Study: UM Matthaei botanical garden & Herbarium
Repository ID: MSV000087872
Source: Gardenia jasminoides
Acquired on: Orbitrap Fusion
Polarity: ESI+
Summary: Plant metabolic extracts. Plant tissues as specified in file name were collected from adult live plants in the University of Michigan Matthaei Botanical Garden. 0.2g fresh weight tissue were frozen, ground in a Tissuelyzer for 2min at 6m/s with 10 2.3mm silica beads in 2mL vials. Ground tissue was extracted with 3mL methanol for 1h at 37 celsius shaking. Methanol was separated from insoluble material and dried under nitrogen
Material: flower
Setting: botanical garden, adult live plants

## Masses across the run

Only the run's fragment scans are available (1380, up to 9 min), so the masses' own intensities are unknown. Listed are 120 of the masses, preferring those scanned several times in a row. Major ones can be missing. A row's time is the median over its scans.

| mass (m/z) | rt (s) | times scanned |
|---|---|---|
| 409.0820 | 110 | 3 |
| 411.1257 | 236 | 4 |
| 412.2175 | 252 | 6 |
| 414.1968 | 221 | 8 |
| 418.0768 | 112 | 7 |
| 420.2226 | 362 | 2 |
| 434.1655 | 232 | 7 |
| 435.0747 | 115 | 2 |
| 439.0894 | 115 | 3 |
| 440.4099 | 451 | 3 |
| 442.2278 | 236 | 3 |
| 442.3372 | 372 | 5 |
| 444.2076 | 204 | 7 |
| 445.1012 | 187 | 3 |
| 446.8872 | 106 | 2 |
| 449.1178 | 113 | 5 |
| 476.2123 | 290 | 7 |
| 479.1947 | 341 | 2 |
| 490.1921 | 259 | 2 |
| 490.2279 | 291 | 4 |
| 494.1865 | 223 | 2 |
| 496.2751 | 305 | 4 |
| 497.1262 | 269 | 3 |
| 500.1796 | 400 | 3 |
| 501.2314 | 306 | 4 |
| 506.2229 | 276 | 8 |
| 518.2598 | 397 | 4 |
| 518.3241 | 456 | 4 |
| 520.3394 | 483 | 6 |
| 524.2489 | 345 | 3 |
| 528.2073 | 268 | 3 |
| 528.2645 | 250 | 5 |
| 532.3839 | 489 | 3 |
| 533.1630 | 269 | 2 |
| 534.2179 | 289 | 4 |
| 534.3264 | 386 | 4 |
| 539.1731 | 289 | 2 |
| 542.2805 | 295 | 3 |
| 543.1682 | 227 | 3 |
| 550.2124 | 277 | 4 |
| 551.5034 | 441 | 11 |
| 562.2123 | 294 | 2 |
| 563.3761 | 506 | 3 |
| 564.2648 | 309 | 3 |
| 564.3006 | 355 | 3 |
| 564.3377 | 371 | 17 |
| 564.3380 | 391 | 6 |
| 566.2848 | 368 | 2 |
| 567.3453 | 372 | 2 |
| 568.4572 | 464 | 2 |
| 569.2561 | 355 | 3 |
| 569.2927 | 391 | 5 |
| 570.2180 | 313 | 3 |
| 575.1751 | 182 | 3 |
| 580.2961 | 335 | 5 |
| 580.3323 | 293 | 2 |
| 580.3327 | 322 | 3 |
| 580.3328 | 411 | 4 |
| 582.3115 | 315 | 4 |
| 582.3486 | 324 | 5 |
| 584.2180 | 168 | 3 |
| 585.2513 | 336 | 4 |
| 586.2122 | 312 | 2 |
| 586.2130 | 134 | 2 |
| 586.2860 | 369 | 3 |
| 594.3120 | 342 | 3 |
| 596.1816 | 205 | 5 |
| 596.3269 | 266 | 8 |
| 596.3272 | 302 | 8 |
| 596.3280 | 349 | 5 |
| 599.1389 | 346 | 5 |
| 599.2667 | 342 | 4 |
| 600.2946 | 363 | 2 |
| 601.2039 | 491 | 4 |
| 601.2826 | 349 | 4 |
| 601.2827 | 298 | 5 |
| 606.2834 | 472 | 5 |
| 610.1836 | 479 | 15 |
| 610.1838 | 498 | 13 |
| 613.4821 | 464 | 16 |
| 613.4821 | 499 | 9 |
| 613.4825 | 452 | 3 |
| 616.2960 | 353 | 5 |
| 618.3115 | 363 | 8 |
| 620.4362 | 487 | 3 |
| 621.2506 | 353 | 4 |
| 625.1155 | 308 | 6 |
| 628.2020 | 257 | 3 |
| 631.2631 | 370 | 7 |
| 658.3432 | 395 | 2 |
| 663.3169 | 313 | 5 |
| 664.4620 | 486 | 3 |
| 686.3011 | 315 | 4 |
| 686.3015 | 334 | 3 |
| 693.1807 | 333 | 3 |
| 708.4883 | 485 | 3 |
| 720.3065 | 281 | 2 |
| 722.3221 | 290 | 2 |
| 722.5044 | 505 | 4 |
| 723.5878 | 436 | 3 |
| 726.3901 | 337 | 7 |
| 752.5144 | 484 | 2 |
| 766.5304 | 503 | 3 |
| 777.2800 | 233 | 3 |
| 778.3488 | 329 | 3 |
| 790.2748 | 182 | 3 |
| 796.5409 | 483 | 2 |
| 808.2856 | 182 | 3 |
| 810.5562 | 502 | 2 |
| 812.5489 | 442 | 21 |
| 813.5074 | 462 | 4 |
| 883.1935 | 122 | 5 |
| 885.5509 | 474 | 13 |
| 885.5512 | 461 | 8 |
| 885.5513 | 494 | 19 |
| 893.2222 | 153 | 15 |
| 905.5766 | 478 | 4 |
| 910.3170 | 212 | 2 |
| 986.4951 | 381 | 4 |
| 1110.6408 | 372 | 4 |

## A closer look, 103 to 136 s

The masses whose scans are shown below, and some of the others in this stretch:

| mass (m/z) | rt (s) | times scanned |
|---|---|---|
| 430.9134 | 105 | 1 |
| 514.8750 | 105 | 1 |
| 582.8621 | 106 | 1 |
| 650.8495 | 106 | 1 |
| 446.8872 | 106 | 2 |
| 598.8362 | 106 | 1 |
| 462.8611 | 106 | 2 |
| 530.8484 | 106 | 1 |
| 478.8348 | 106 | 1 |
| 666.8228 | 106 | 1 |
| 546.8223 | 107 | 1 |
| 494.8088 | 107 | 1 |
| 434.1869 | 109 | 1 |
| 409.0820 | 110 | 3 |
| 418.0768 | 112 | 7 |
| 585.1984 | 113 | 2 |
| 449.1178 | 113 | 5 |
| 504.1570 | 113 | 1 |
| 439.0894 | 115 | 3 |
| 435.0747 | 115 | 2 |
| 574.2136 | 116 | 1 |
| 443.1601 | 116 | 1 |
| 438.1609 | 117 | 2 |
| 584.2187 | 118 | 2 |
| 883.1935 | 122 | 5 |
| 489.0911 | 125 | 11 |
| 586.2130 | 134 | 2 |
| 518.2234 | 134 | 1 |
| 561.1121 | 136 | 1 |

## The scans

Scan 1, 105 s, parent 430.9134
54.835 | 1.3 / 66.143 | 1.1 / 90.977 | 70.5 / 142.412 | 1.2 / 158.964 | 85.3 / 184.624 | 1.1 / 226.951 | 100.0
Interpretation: Likely salt cluster ion.

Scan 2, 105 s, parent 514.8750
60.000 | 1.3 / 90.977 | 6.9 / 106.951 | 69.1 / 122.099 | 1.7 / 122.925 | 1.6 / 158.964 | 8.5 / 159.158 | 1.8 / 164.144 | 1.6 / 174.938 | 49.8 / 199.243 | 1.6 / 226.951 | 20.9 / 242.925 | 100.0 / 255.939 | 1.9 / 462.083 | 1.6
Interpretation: Likely inorganic or metal-containing ion.

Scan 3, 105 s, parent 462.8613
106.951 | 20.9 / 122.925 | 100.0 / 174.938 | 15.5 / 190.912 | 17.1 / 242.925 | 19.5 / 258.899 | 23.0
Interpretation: Likely inorganic or metal-containing ion.

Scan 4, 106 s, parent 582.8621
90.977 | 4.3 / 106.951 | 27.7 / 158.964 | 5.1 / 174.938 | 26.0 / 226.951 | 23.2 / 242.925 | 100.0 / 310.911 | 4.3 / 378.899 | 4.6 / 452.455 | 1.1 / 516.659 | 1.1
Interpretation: Likely inorganic or metal-containing ion.

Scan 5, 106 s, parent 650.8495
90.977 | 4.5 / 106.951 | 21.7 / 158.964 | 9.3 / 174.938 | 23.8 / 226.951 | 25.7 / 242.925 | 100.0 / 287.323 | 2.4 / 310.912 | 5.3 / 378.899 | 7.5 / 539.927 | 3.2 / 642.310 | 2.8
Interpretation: Likely inorganic or metal-containing ion.

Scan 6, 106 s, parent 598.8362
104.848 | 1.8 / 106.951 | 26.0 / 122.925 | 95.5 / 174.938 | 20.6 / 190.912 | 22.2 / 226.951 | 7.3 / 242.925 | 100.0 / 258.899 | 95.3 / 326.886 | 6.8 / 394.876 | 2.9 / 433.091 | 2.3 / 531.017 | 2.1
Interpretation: Likely inorganic or metal-containing ion.

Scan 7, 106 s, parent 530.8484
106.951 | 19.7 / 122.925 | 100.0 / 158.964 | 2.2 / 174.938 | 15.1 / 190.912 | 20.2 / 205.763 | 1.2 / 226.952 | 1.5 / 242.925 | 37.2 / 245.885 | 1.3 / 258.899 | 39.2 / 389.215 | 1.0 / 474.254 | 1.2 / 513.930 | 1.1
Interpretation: Likely inorganic or metal-containing ion.

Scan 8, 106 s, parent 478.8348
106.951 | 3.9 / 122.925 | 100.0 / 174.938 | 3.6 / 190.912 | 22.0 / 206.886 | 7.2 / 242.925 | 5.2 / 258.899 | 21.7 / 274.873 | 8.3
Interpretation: Likely inorganic or metal-containing ion.

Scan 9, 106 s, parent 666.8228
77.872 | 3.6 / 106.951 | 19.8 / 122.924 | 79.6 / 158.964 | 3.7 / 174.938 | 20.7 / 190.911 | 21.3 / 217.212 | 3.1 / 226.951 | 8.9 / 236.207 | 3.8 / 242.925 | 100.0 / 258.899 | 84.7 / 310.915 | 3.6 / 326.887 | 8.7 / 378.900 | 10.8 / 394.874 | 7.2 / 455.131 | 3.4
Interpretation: Likely inorganic or metal-containing ion.

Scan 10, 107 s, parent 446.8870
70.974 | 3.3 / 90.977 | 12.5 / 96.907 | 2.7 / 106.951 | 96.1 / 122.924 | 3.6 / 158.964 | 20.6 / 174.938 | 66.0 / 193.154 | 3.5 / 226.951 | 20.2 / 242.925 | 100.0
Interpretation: Likely inorganic or metal-containing ion.

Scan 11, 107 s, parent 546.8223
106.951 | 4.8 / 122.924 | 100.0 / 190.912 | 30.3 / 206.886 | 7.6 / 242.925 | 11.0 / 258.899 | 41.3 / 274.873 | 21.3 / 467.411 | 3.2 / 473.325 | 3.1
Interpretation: Likely inorganic or metal-containing ion.

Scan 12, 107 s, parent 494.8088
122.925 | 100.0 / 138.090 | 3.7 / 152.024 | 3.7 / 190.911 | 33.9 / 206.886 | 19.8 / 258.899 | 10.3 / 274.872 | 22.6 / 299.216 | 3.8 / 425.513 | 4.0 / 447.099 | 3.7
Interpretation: Likely inorganic or metal-containing ion.

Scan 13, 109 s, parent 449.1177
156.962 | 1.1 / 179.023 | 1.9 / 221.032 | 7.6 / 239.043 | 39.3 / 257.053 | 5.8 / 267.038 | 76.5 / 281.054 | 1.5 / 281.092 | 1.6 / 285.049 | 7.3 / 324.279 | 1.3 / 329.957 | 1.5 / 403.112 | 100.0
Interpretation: Losses from the precursor: CH2O2 to 403.112. No formula scored well. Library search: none.

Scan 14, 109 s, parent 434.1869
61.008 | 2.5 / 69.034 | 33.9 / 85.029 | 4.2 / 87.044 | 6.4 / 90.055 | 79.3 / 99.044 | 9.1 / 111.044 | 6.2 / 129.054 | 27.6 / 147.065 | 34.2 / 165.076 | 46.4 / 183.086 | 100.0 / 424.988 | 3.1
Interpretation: Ion formula C15H32NO13+; adduct and structure open. A better scan would help confirm this.
Fragment ions:
- 69.034 C4H5O+
- 85.029 C4H5O2+
- 87.044 C4H7O2+
- 99.044 C5H7O2+
- 111.044 C6H7O2+
- 129.054 C6H9O3+
- 147.065 C6H11O4+
- 165.076 C6H13O5+
- 183.086 C6H15O6+

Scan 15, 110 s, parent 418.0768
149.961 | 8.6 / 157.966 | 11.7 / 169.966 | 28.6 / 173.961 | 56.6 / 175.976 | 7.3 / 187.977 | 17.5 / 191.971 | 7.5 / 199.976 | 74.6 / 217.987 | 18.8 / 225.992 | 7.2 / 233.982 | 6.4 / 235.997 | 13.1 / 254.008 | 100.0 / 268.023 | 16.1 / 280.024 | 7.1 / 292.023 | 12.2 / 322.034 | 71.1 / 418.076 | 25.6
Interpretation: Likely inorganic or metal-containing ion.

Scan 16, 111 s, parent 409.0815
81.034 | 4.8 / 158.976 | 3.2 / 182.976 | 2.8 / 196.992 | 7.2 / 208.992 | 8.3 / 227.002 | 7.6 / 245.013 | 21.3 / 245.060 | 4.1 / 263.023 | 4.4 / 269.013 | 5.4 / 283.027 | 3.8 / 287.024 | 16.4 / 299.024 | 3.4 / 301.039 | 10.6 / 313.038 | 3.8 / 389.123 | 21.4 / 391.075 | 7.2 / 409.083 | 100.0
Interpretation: Probably not a sample metabolite as such: iron adduct ion, FeC17H23NO7+.

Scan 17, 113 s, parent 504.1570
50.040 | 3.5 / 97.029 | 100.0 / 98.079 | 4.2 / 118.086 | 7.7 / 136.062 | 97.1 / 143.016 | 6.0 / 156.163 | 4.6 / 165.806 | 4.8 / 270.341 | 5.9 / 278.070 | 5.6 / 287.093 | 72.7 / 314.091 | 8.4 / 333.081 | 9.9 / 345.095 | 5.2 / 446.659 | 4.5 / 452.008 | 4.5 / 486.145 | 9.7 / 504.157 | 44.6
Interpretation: Tentative composition C17H30NO16+. A better scan would help confirm this.

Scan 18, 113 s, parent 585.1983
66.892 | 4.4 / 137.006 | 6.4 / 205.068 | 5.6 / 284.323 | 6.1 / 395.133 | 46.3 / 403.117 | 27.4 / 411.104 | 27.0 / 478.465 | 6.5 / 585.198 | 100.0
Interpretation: Candidate ion formulas, none certain: C26H34N4NaO8S+, score 0.08. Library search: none.

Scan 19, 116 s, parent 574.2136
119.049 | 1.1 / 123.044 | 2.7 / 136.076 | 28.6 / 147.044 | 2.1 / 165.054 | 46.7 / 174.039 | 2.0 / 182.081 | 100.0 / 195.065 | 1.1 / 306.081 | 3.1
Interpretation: Tentative composition C25H36NO14+.
Fragment ions:
- 136.076 C8H10NO+
- 165.054 C9H9O3+
- 182.081 C9H12NO3+

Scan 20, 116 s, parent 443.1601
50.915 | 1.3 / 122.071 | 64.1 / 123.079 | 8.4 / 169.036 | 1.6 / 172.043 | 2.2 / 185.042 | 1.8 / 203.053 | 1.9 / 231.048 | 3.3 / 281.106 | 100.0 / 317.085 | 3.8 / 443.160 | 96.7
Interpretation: Tentative composition C18H27N4O7S+.
Fragment ions:
- 122.071 C6H8N3+
- 281.106 C12H17N4O2S+
- 443.160 precursor
Candidates for C18H26N4O7S [M+H]+, with the chance of each:
- Cc1ncc(Cn2c(C)c(CCOC3OC(CO)C(O)C(O)C3O)sc2=O)c(N)n1 (in silico) 0.17
- something else 0.83

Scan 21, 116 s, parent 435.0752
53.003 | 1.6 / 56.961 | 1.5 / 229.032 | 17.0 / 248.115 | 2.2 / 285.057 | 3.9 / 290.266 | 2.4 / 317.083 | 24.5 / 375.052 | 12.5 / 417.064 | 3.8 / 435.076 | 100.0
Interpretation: Tentative composition C14H20NaO14+. A better scan would help confirm this.

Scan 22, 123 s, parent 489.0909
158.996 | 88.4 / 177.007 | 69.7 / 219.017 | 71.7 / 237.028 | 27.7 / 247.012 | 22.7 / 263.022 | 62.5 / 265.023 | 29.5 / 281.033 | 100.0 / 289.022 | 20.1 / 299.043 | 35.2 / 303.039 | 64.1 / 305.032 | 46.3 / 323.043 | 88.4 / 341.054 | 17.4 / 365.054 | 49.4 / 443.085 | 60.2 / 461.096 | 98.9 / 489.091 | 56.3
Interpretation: Likely metal adduct ion.

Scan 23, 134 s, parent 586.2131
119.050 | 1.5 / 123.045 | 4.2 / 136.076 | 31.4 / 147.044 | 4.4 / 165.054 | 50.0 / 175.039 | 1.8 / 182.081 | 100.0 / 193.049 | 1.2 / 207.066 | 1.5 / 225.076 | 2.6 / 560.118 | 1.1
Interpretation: Tentative composition C26H36NO14+.
Fragment ions:
- 123.045 C7H7O2+
- 136.076 C8H10NO+
- 147.044 C9H7O2+
- 165.054 C9H9O3+
- 182.081 C9H12NO3+

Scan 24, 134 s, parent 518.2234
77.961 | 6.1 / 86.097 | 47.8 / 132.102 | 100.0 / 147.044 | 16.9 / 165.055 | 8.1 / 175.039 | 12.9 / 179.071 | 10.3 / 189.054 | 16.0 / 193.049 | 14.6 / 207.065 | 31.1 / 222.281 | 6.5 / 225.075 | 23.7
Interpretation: Ion formula C23H36NO12+; adduct and structure open.
Fragment ions:
- 86.097 C5H12N+
- 132.102 C6H14NO2+
- 147.044 C9H7O2+
- 165.055 C9H9O3+
- 175.039 C10H7O3+
- 179.071 C10H11O3+
- 189.054 C11H9O3+
- 193.049 C10H9O4+
- 207.065 C11H11O4+
- 225.075 C11H13O5+

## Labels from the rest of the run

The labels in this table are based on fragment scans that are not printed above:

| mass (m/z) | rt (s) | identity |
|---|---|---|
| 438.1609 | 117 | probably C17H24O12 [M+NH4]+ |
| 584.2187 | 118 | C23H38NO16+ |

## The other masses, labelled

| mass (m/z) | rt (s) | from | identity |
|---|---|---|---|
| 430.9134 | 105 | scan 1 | probably a salt cluster ion |
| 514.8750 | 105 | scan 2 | probably an inorganic or metal-containing ion |
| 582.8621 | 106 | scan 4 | probably an inorganic or metal-containing ion |
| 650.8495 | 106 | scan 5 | probably an inorganic or metal-containing ion |
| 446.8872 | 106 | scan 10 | probably an inorganic or metal-containing ion |
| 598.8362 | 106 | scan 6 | probably an inorganic or metal-containing ion |
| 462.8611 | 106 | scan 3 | probably an inorganic or metal-containing ion |
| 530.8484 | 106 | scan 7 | probably an inorganic or metal-containing ion |
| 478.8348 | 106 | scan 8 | probably an inorganic or metal-containing ion |
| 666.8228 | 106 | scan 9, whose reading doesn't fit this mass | unknown |
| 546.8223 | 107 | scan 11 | probably an inorganic or metal-containing ion |
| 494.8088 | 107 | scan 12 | probably an inorganic or metal-containing ion |
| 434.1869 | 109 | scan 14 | probably C15H32NO13+ |
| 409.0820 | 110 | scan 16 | probably an iron adduct ion |
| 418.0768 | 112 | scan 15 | probably an inorganic or metal-containing ion |
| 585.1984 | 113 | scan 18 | unknown |
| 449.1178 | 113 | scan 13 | unknown |
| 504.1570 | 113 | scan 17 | tentatively C17H30NO16+ |
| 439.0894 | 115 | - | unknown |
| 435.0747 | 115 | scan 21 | tentatively C14H20NaO14+ |
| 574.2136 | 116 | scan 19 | tentatively C25H36NO14+ |
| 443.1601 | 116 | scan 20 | tentatively C18H27N4O7S+ |
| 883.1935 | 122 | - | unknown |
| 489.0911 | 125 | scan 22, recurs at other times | probably a metal adduct ion (perhaps background, or a peak's tail) |
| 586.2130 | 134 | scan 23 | tentatively C26H36NO14+ |
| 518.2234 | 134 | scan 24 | C23H36NO12+ |
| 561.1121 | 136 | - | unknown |